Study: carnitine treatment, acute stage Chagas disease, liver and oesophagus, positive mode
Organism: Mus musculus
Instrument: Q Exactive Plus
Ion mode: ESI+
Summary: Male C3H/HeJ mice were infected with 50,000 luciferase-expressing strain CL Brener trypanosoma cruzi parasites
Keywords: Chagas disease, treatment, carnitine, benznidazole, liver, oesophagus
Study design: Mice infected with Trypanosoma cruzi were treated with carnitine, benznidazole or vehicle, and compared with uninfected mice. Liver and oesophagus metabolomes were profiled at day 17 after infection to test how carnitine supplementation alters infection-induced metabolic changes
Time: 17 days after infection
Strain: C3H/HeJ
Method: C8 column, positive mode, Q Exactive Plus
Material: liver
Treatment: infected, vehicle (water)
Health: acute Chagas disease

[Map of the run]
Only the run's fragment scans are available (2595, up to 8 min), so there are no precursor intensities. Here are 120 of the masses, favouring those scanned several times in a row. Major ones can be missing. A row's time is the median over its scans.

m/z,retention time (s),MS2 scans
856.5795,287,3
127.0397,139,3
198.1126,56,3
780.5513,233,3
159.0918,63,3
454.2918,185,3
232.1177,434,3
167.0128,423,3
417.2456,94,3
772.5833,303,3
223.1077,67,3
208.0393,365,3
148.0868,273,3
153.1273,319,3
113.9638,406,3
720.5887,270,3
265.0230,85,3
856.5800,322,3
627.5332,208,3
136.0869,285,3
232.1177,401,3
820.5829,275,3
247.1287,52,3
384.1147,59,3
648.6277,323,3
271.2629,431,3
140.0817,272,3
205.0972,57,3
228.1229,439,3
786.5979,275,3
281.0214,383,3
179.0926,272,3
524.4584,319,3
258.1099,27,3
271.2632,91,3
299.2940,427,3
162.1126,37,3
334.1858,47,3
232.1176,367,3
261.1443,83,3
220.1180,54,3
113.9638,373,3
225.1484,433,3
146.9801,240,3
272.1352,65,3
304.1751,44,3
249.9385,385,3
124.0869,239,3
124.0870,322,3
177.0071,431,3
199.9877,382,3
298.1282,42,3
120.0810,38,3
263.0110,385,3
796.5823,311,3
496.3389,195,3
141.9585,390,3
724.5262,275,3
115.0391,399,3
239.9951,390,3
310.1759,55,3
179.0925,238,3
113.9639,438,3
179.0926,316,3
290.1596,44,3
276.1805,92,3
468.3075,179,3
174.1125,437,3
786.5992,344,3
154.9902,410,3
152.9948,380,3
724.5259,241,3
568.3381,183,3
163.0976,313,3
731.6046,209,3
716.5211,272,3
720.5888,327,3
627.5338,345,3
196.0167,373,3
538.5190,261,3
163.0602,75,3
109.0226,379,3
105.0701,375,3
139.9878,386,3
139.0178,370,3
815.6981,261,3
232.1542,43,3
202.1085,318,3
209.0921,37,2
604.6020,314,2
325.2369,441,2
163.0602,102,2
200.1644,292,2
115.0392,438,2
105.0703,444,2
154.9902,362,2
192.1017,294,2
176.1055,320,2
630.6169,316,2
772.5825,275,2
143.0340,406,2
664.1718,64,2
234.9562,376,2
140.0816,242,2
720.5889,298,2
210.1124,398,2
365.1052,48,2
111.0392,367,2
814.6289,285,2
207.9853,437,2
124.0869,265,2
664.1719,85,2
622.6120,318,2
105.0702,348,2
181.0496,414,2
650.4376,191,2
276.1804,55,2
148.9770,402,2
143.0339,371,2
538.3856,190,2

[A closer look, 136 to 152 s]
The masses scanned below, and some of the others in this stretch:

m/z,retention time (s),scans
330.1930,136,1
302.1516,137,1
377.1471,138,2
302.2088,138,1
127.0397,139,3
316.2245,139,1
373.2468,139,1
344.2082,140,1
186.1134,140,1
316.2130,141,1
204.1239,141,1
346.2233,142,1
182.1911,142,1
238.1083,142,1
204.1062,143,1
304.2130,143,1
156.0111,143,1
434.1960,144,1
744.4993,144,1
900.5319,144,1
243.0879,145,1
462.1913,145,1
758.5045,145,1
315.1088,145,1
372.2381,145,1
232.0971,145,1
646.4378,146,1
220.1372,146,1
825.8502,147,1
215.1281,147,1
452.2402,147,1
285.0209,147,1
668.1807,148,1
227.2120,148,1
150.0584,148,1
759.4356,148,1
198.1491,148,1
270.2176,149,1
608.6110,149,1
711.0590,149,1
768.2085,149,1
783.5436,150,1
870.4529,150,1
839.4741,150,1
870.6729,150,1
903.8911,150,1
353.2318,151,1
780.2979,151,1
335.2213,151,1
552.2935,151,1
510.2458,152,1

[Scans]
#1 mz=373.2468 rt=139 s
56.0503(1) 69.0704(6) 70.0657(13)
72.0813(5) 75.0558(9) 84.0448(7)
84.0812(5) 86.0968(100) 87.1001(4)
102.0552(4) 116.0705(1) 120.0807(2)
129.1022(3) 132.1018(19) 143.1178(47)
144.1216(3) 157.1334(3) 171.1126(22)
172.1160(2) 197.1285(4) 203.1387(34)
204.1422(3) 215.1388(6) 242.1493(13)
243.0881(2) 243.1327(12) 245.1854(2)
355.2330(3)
Candidate ion formulas, none certain: C22H33N2O3+ 0.53. If right, neutral C22H32N2O3, [M+H]+. Assuming C22H33N2O3+: assigned product ions: 215.1388 C10H19N2O3+, 203.1387 C9H19N2O3+, 197.1285 C10H17N2O2+, 171.1126 C8H15N2O2+, 143.1178 C7H15N2O+, 132.1018 C6H14NO2+, 102.0552 C4H8NO2+, 86.0968 C5H12N+, 84.0812 C5H10N+, 84.0448 C4H6NO+, 75.0558 C2H7N2O+, 72.0813 C4H10N+, 70.0657 C4H8N+, 69.0704 C5H9+.

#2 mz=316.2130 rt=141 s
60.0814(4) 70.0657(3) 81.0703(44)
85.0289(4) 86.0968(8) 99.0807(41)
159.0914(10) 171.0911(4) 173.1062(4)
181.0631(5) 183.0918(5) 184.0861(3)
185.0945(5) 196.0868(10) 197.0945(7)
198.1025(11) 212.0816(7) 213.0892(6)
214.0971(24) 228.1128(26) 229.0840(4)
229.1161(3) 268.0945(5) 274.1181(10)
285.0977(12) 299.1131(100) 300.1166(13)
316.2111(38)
Best ion formula, uncertain: C16H30NO5+. A better scan would help confirm this. Much of the strong signal is not assigned to this ion.

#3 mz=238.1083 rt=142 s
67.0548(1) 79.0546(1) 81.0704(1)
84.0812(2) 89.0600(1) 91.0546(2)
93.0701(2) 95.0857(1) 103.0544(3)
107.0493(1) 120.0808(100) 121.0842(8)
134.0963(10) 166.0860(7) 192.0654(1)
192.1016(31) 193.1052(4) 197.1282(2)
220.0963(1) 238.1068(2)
Tentatively N-lactoyl-phenylalanine, CC(O)C(=O)NC(Cc1ccccc1)C(=O)O (C12H15NO4, [M+H]+). Class: Carboxylic acids and derivatives.
Structure candidates for C12H15NO4 [M+H]+, most likely first: N-lactoyl-phenylalanine, CC(O)C(=O)NC(Cc1ccccc1)C(=O)O (0.59); 3-hydroxypropionyl phenylalanine, O=C(CCO)NC(Cc1ccccc1)C(=O)O (0.07); something else (0.34)
Peaks: 120.0808 C8H10N+; 134.0963 C9H12N+; 166.0860 C9H12NO2+; 192.1016 C11H14NO2+; 238.1068 precursor

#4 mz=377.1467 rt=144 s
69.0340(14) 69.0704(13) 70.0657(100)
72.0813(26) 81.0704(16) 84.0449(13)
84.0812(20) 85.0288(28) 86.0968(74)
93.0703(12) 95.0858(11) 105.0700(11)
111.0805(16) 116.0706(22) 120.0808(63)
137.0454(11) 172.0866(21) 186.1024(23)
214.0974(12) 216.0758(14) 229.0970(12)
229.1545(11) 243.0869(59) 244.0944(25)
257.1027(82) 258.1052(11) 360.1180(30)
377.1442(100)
Tentatively Riboflavin, Cc1cc2nc3c(=O)[nH]c(=O)nc-3n(CC(O)C(O)C(O)CO)c2cc1C (C17H20N4O6, [M+H]+). A better scan would help confirm this.
Structure candidates for C17H20N4O6 [M+H]+, most likely first: Riboflavin, Cc1cc2nc3c(=O)[nH]c(=O)nc-3n(CC(O)C(O)C(O)CO)c2cc1C (0.64); Cc1cc(CC(O)C(O)C(O)CO)c2nc3[nH]c(=O)[nH]c(=O)c3nc2c1C (0.05); Cc1cc2nc(-c3nnco3)c(=O)n(CC(O)C(O)C(O)CO)c2cc1C (0.03); something else (0.28)
Peaks: 69.0340 C4H5O+; 69.0704 C5H9+; 70.0657 C4H8N+; 72.0813 C4H10N+; 81.0704 C6H9+; 84.0449 C4H6NO+; 84.0812 C5H10N+; 85.0288 C4H5O2+; 86.0968 C5H12N+; 93.0703 C7H9+; 95.0858 C7H11+; 105.0700 C8H9+; 111.0805 C7H11O+; 116.0706 C5H10NO2+; 120.0808 C8H10N+; 172.0866 C10H10N3+; 186.1024 C11H12N3+; 214.0974 C12H12N3O+; 229.0970 C13H13N2O2+; 360.1180 C17H18N3O6+; 377.1442 precursor

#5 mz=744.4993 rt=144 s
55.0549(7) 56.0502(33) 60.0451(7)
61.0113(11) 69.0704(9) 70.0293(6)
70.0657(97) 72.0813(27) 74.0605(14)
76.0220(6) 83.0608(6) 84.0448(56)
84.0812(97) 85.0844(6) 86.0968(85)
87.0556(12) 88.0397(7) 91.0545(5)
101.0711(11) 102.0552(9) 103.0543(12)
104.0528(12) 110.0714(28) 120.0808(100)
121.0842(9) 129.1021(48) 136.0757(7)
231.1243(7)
Fragments with one fitting formula: 120.0808 C8H10N+, 110.0714 C5H8N3+, 103.0543 C8H7+, 102.0552 C4H8NO2+, 101.0711 C4H9N2O+, 91.0545 C7H7+, 88.0397 C3H6NO2+, 87.0556 C3H7N2O+, 86.0968 C5H12N+, 84.0812 C5H10N+, 84.0448 C4H6NO+, 83.0608 C4H7N2+, 74.0605 C3H8NO+, 72.0813 C4H10N+, 70.0657 C4H8N+, 70.0293 C3H4NO+, 69.0704 C5H9+, 60.0451 C2H6NO+, 56.0502 C3H6N+, 55.0549 C4H7+. Commonly read as 120.0808 (phenylalanine immonium), 110.0714 (histidine immonium), 86.0968 (leucine or isoleucine immonium), though other structures fit. Candidate ion formulas, none certain: C38H70N3O11+ 0.10.

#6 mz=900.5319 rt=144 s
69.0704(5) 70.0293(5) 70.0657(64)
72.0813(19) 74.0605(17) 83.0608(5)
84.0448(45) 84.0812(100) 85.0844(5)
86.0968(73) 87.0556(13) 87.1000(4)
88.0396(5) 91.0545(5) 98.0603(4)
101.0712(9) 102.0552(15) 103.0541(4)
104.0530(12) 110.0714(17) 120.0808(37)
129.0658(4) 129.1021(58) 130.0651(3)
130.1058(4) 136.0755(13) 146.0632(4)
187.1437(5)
A weak lead: LPC 11:0;O, C19H40NO8P, [2M+NH4]+. This ion alone may not settle the call.
Peaks: 69.0704 C5H9+; 70.0293 C3H4NO+; 70.0657 C4H8N+; 72.0813 C4H10N+; 74.0605 C3H8NO+; 83.0608 C4H7N2+; 84.0448 C4H6NO+; 84.0812 C5H10N+; 86.0968 C5H12N+; 87.0556 C3H7N2O+; 88.0396 C3H6NO2+; 91.0545 C7H7+; 101.0712 C4H9N2O+; 102.0552 C4H8NO2+; 103.0541 C8H7+; 110.0714 C5H8N3+; 120.0808 C8H10N+; 129.0658 C5H9N2O2+; 129.1021 C6H13N2O+; 136.0755 C8H10NO+; 187.1437 C9H19N2O2+

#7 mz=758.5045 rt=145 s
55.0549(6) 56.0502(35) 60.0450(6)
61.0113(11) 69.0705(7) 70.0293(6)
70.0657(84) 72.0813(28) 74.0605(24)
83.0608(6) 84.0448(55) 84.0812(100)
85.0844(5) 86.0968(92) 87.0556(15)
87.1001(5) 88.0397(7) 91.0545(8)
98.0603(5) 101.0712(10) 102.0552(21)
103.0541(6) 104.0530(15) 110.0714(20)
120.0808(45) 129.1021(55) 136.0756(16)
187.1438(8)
Fragments with one fitting formula: 120.0808 C8H10N+, 110.0714 C5H8N3+, 103.0541 C8H7+, 102.0552 C4H8NO2+, 101.0712 C4H9N2O+, 98.0603 C5H8NO+, 91.0545 C7H7+, 88.0397 C3H6NO2+, 87.0556 C3H7N2O+, 86.0968 C5H12N+, 84.0812 C5H10N+, 84.0448 C4H6NO+, 83.0608 C4H7N2+, 74.0605 C3H8NO+, 72.0813 C4H10N+, 70.0657 C4H8N+, 70.0293 C3H4NO+, 69.0705 C5H9+, 60.0450 C2H6NO+, 56.0502 C3H6N+, 55.0549 C4H7+. Commonly read as 120.0808 (phenylalanine immonium), 110.0714 (histidine immonium), 86.0968 (leucine or isoleucine immonium), though other structures fit.

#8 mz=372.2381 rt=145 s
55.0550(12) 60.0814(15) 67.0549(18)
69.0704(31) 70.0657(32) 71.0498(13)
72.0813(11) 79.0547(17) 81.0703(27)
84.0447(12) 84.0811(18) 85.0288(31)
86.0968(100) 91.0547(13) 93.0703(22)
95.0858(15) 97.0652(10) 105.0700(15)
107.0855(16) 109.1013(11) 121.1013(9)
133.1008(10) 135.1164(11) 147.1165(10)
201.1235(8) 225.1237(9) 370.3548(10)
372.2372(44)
A weak lead: CAR 12:2;O2, C19H33NO6, [M+H]+. A better scan would help confirm this.
Peaks: 55.0550 C4H7+; 60.0814 C3H10N+; 67.0549 C5H7+; 69.0704 C5H9+; 70.0657 C4H8N+; 71.0498 C4H7O+; 72.0813 C4H10N+; 79.0547 C6H7+; 81.0703 C6H9+; 84.0447 C4H6NO+; 84.0811 C5H10N+; 85.0288 C4H5O2+; 86.0968 C5H12N+; 91.0547 C7H7+; 93.0703 C7H9+; 95.0858 C7H11+; 97.0652 C6H9O+; 105.0700 C8H9+; 107.0855 C8H11+; 109.1013 C8H13+; 121.1013 C9H13+; 133.1008 C10H13+; 135.1164 C10H15+; 147.1165 C11H15+; 372.2372 precursor

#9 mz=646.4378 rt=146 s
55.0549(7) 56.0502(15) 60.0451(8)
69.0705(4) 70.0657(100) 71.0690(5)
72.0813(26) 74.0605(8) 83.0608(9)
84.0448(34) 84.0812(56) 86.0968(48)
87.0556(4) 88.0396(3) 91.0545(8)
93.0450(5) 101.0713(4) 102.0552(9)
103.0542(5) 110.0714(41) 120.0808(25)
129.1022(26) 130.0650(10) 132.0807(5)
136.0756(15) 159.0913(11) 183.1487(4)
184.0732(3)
Fragments with one fitting formula: 159.0913 C10H11N2+, 130.0650 C9H8N+, 120.0808 C8H10N+, 110.0714 C5H8N3+, 102.0552 C4H8NO2+, 91.0545 C7H7+, 86.0968 C5H12N+, 84.0812 C5H10N+, 84.0448 C4H6NO+, 83.0608 C4H7N2+, 74.0605 C3H8NO+, 72.0813 C4H10N+, 70.0657 C4H8N+, 60.0451 C2H6NO+, 56.0502 C3H6N+, 55.0549 C4H7+. Commonly read as 120.0808 (phenylalanine immonium), 110.0714 (histidine immonium), 84.0812 (lysine or pipecolate immonium), though other structures fit.

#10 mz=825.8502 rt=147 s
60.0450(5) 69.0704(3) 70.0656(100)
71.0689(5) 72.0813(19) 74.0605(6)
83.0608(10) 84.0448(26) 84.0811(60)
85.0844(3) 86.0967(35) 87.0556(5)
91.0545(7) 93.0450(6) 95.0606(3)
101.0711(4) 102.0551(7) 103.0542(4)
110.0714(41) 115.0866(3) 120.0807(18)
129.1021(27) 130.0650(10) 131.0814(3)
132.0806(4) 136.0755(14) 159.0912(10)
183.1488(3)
Fragments with one fitting formula: 159.0912 C10H11N2+, 130.0650 C9H8N+, 120.0807 C8H10N+, 110.0714 C5H8N3+, 102.0551 C4H8NO2+, 93.0450 C5H5N2+, 91.0545 C7H7+, 86.0967 C5H12N+, 84.0811 C5H10N+, 84.0448 C4H6NO+, 83.0608 C4H7N2+, 74.0605 C3H8NO+, 72.0813 C4H10N+, 70.0656 C4H8N+. Commonly read as 120.0807 (phenylalanine immonium), 110.0714 (histidine immonium), 86.0967 (leucine or isoleucine immonium), though other structures fit.

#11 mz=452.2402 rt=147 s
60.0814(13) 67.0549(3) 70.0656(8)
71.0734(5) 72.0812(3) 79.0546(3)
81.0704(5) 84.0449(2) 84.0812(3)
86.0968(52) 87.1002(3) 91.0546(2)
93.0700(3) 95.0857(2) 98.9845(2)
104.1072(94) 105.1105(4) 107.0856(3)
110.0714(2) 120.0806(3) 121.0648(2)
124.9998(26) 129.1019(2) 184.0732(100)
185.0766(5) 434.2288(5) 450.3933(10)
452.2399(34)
C20H39NO8P+; most likely C20H38NO8P as [M+H]+. No structure assigned. Class: Glycerophospholipids.
Peaks: 60.0814 C3H10N+; 70.0656 C4H8N+; 81.0704 C6H9+; 86.0968 C5H12N+; 104.1072 C5H14NO+; 124.9998 C2H6O4P+; 184.0732 C5H15NO4P+; 452.2399 precursor

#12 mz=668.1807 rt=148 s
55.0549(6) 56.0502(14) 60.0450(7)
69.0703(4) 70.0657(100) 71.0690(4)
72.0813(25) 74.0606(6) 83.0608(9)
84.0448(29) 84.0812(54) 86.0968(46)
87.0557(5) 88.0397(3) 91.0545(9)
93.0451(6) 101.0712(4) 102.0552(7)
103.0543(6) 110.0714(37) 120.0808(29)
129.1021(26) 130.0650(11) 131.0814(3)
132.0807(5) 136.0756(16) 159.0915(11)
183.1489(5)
Fragments with one fitting formula: 159.0915 C10H11N2+, 130.0650 C9H8N+, 120.0808 C8H10N+, 110.0714 C5H8N3+, 103.0543 C8H7+, 102.0552 C4H8NO2+, 93.0451 C5H5N2+, 91.0545 C7H7+, 87.0557 C3H7N2O+, 86.0968 C5H12N+, 84.0812 C5H10N+, 84.0448 C4H6NO+, 83.0608 C4H7N2+, 74.0606 C3H8NO+, 72.0813 C4H10N+, 70.0657 C4H8N+, 60.0450 C2H6NO+, 56.0502 C3H6N+, 55.0549 C4H7+. Commonly read as 120.0808 (phenylalanine immonium), 110.0714 (histidine immonium), 86.0968 (leucine or isoleucine immonium), though other structures fit.

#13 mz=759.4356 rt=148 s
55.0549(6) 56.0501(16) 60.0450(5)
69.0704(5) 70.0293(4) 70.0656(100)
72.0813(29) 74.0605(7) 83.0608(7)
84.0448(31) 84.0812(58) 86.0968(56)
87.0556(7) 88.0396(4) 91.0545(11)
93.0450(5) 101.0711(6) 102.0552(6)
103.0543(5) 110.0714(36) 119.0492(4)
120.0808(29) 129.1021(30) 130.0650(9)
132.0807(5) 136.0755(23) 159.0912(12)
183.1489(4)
Fragments with one fitting formula: 159.0912 C10H11N2+, 132.0807 C9H10N+, 130.0650 C9H8N+, 120.0808 C8H10N+, 110.0714 C5H8N3+, 103.0543 C8H7+, 102.0552 C4H8NO2+, 101.0711 C4H9N2O+, 91.0545 C7H7+, 87.0556 C3H7N2O+, 86.0968 C5H12N+, 84.0812 C5H10N+, 84.0448 C4H6NO+, 83.0608 C4H7N2+, 74.0605 C3H8NO+, 72.0813 C4H10N+, 70.0656 C4H8N+, 60.0450 C2H6NO+, 56.0501 C3H6N+, 55.0549 C4H7+. Commonly read as 120.0808 (phenylalanine immonium), 110.0714 (histidine immonium), 86.0968 (leucine or isoleucine immonium), though other structures fit.

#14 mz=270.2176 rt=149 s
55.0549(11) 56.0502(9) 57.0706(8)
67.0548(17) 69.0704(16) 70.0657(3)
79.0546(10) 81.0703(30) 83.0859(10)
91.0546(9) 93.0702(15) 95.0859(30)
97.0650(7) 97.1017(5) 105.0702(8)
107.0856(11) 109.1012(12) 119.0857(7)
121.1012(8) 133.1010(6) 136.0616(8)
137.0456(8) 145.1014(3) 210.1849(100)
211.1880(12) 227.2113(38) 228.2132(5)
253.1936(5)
C14H28N3O2+; most likely C14H27N3O2 as [M+H]+. No structure assigned. A better scan would help confirm this.
Peaks: 55.0549 C4H7+; 56.0502 C3H6N+; 57.0706 C4H9+; 67.0548 C5H7+; 69.0704 C5H9+; 79.0546 C6H7+; 81.0703 C6H9+; 83.0859 C6H11+; 91.0546 C7H7+; 93.0702 C7H9+; 95.0859 C7H11+; 97.0650 C6H9O+; 97.1017 C7H13+; 105.0702 C8H9+; 107.0856 C8H11+; 109.1012 C8H13+; 119.0857 C9H11+; 121.1012 C9H13+; 133.1010 C10H13+; 210.1849 C13H24NO+; 227.2113 C13H27N2O+

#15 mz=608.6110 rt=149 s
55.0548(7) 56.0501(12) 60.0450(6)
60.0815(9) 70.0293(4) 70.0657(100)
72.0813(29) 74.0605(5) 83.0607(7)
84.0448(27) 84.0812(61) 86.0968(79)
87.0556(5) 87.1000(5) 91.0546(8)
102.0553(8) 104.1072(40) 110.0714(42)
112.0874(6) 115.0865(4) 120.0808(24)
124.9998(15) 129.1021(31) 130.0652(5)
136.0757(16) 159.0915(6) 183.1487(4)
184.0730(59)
Fragments with one fitting formula: 159.0915 C10H11N2+, 130.0652 C9H8N+, 120.0808 C8H10N+, 110.0714 C5H8N3+, 104.1072 C5H14NO+, 102.0553 C4H8NO2+, 91.0546 C7H7+, 87.0556 C3H7N2O+, 86.0968 C5H12N+, 84.0812 C5H10N+, 84.0448 C4H6NO+, 83.0607 C4H7N2+, 74.0605 C3H8NO+, 72.0813 C4H10N+, 70.0657 C4H8N+, 60.0815 C3H10N+, 60.0450 C2H6NO+, 56.0501 C3H6N+, 55.0548 C4H7+. Commonly read as 120.0808 (phenylalanine immonium), 110.0714 (histidine immonium), 104.1072 (choline), though other structures fit. Candidate ion formulas, none certain: C43H78N+ 0.46.

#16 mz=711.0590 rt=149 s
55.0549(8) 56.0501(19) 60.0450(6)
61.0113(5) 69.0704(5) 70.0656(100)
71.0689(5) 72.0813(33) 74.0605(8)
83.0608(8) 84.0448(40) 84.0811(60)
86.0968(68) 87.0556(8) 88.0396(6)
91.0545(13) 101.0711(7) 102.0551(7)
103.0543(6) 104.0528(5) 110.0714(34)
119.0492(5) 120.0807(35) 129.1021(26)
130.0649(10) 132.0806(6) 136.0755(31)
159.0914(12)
Fragments with one fitting formula: 159.0914 C10H11N2+, 132.0806 C9H10N+, 130.0649 C9H8N+, 120.0807 C8H10N+, 110.0714 C5H8N3+, 103.0543 C8H7+, 102.0551 C4H8NO2+, 101.0711 C4H9N2O+, 91.0545 C7H7+, 88.0396 C3H6NO2+, 87.0556 C3H7N2O+, 86.0968 C5H12N+, 84.0811 C5H10N+, 84.0448 C4H6NO+, 83.0608 C4H7N2+, 74.0605 C3H8NO+, 72.0813 C4H10N+, 70.0656 C4H8N+, 69.0704 C5H9+, 60.0450 C2H6NO+, 56.0501 C3H6N+, 55.0549 C4H7+. Commonly read as 120.0807 (phenylalanine immonium), 110.0714 (histidine immonium), 86.0968 (leucine or isoleucine immonium), though other structures fit.

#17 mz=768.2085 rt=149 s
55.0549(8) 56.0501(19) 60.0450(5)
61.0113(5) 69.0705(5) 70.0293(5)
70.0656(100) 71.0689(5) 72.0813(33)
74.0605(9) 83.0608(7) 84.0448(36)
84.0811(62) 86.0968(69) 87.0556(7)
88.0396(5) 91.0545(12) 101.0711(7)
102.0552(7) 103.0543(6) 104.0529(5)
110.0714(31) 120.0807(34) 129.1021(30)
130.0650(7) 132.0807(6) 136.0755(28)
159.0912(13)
Fragments with one fitting formula: 159.0912 C10H11N2+, 132.0807 C9H10N+, 130.0650 C9H8N+, 120.0807 C8H10N+, 110.0714 C5H8N3+, 103.0543 C8H7+, 102.0552 C4H8NO2+, 101.0711 C4H9N2O+, 91.0545 C7H7+, 87.0556 C3H7N2O+, 86.0968 C5H12N+, 84.0811 C5H10N+, 84.0448 C4H6NO+, 83.0608 C4H7N2+, 74.0605 C3H8NO+, 72.0813 C4H10N+, 70.0656 C4H8N+, 69.0705 C5H9+, 56.0501 C3H6N+, 55.0549 C4H7+. Commonly read as 120.0807 (phenylalanine immonium), 110.0714 (histidine immonium), 86.0968 (leucine or isoleucine immonium), though other structures fit.

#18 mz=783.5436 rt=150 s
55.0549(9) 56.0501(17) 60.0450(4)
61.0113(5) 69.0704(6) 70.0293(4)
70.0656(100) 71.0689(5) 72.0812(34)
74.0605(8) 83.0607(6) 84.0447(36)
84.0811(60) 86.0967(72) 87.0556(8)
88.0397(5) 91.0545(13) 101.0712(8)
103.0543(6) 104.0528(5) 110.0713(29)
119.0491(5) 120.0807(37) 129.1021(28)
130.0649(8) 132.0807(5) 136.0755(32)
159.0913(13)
Fragments with one fitting formula: 159.0913 C10H11N2+, 132.0807 C9H10N+, 130.0649 C9H8N+, 120.0807 C8H10N+, 110.0713 C5H8N3+, 103.0543 C8H7+, 101.0712 C4H9N2O+, 91.0545 C7H7+, 88.0397 C3H6NO2+, 87.0556 C3H7N2O+, 86.0967 C5H12N+, 84.0811 C5H10N+, 84.0447 C4H6NO+, 83.0607 C4H7N2+, 74.0605 C3H8NO+, 72.0812 C4H10N+, 70.0656 C4H8N+, 69.0704 C5H9+, 56.0501 C3H6N+, 55.0549 C4H7+. Commonly read as 120.0807 (phenylalanine immonium), 110.0713 (histidine immonium), 86.0967 (leucine or isoleucine immonium), though other structures fit.

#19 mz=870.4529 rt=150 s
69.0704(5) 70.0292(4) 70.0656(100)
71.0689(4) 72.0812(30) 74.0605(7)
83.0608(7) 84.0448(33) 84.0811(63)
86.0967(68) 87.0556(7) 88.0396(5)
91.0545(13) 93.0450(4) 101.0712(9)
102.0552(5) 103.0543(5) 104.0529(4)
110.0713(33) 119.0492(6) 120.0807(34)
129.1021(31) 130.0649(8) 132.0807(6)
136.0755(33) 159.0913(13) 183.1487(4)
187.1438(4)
Fragments with one fitting formula: 159.0913 C10H11N2+, 132.0807 C9H10N+, 130.0649 C9H8N+, 120.0807 C8H10N+, 110.0713 C5H8N3+, 102.0552 C4H8NO2+, 101.0712 C4H9N2O+, 91.0545 C7H7+, 87.0556 C3H7N2O+, 86.0967 C5H12N+, 84.0811 C5H10N+, 84.0448 C4H6NO+, 83.0608 C4H7N2+, 74.0605 C3H8NO+, 72.0812 C4H10N+, 70.0656 C4H8N+. Commonly read as 120.0807 (phenylalanine immonium), 110.0713 (histidine immonium), 86.0967 (leucine or isoleucine immonium), though other structures fit.

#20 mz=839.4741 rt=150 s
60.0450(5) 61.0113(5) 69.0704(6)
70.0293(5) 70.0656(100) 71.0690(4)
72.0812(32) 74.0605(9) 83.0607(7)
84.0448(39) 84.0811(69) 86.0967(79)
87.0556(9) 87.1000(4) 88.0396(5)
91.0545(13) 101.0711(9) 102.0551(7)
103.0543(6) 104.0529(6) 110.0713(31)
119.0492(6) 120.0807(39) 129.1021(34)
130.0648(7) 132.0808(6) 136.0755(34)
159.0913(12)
Fragments with one fitting formula: 159.0913 C10H11N2+, 132.0808 C9H10N+, 130.0648 C9H8N+, 120.0807 C8H10N+, 110.0713 C5H8N3+, 103.0543 C8H7+, 102.0551 C4H8NO2+, 101.0711 C4H9N2O+, 91.0545 C7H7+, 88.0396 C3H6NO2+, 87.0556 C3H7N2O+, 86.0967 C5H12N+, 84.0811 C5H10N+, 84.0448 C4H6NO+, 83.0607 C4H7N2+, 74.0605 C3H8NO+, 72.0812 C4H10N+, 70.0656 C4H8N+, 69.0704 C5H9+, 60.0450 C2H6NO+. Commonly read as 120.0807 (phenylalanine immonium), 110.0713 (histidine immonium), 86.0967 (leucine or isoleucine immonium), though other structures fit.

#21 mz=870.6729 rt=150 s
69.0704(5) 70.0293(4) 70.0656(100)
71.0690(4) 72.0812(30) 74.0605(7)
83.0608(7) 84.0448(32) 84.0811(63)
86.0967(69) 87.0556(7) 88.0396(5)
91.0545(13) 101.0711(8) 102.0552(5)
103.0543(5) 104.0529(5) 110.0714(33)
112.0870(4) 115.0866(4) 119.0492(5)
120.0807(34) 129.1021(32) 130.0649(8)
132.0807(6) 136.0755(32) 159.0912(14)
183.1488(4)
Fragments with one fitting formula: 159.0912 C10H11N2+, 132.0807 C9H10N+, 130.0649 C9H8N+, 120.0807 C8H10N+, 110.0714 C5H8N3+, 103.0543 C8H7+, 102.0552 C4H8NO2+, 101.0711 C4H9N2O+, 91.0545 C7H7+, 88.0396 C3H6NO2+, 87.0556 C3H7N2O+, 86.0967 C5H12N+, 84.0811 C5H10N+, 84.0448 C4H6NO+, 83.0608 C4H7N2+, 74.0605 C3H8NO+, 72.0812 C4H10N+, 70.0656 C4H8N+, 69.0704 C5H9+. Commonly read as 120.0807 (phenylalanine immonium), 110.0714 (histidine immonium), 86.0967 (leucine or isoleucine immonium), though other structures fit.

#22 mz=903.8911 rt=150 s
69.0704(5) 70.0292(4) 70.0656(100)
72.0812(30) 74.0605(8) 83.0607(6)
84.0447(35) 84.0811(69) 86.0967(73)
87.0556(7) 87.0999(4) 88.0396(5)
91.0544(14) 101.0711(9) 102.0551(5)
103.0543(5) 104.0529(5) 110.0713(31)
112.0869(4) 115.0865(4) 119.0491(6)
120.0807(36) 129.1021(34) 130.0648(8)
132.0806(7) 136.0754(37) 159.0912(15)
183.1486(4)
Fragments with one fitting formula: 159.0912 C10H11N2+, 132.0806 C9H10N+, 130.0648 C9H8N+, 120.0807 C8H10N+, 110.0713 C5H8N3+, 103.0543 C8H7+, 102.0551 C4H8NO2+, 101.0711 C4H9N2O+, 91.0544 C7H7+, 88.0396 C3H6NO2+, 87.0556 C3H7N2O+, 86.0967 C5H12N+, 84.0811 C5H10N+, 84.0447 C4H6NO+, 83.0607 C4H7N2+, 74.0605 C3H8NO+, 72.0812 C4H10N+, 70.0656 C4H8N+. Commonly read as 120.0807 (phenylalanine immonium), 110.0713 (histidine immonium), 86.0967 (leucine or isoleucine immonium), though other structures fit.

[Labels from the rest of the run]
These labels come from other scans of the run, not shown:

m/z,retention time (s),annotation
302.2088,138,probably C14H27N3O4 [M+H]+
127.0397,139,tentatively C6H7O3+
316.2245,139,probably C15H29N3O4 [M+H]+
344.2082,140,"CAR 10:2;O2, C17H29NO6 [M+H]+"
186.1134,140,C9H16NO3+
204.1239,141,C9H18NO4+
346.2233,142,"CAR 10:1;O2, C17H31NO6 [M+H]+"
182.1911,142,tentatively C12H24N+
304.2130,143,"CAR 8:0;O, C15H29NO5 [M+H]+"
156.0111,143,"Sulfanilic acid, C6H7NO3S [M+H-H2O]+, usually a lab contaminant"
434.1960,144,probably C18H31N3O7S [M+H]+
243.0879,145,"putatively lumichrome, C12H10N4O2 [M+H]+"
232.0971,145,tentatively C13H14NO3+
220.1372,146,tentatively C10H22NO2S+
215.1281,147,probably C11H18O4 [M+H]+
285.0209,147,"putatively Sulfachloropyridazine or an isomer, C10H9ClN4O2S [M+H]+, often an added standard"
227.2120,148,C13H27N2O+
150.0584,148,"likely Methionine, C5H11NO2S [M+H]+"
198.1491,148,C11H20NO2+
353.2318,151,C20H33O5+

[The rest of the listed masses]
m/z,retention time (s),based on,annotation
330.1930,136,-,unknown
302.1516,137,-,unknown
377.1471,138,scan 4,"tentatively Riboflavin, C17H20N4O6 [M+H]+"
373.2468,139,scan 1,unknown
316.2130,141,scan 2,tentatively C16H30NO5+ (the spectrum may be mixed)
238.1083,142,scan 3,"tentatively N-lactoyl-phenylalanine, C12H15NO4 [M+H]+"
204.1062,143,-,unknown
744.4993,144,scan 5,unknown
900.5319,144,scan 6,"tentatively LPC 11:0;O, C19H40NO8P [2M+NH4]+"
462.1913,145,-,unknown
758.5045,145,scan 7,unknown
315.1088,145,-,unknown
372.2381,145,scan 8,"tentatively CAR 12:2;O2, C19H33NO6 [M+H]+"
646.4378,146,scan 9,unknown
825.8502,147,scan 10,unknown
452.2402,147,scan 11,probably C20H38NO8P [M+H]+
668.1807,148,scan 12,unknown
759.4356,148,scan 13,unknown
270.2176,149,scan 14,probably C14H27N3O2 [M+H]+
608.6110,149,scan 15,unknown
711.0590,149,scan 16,unknown
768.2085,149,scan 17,unknown
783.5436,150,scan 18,unknown
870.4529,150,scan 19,unknown
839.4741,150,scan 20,unknown
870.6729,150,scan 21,unknown
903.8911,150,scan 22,unknown
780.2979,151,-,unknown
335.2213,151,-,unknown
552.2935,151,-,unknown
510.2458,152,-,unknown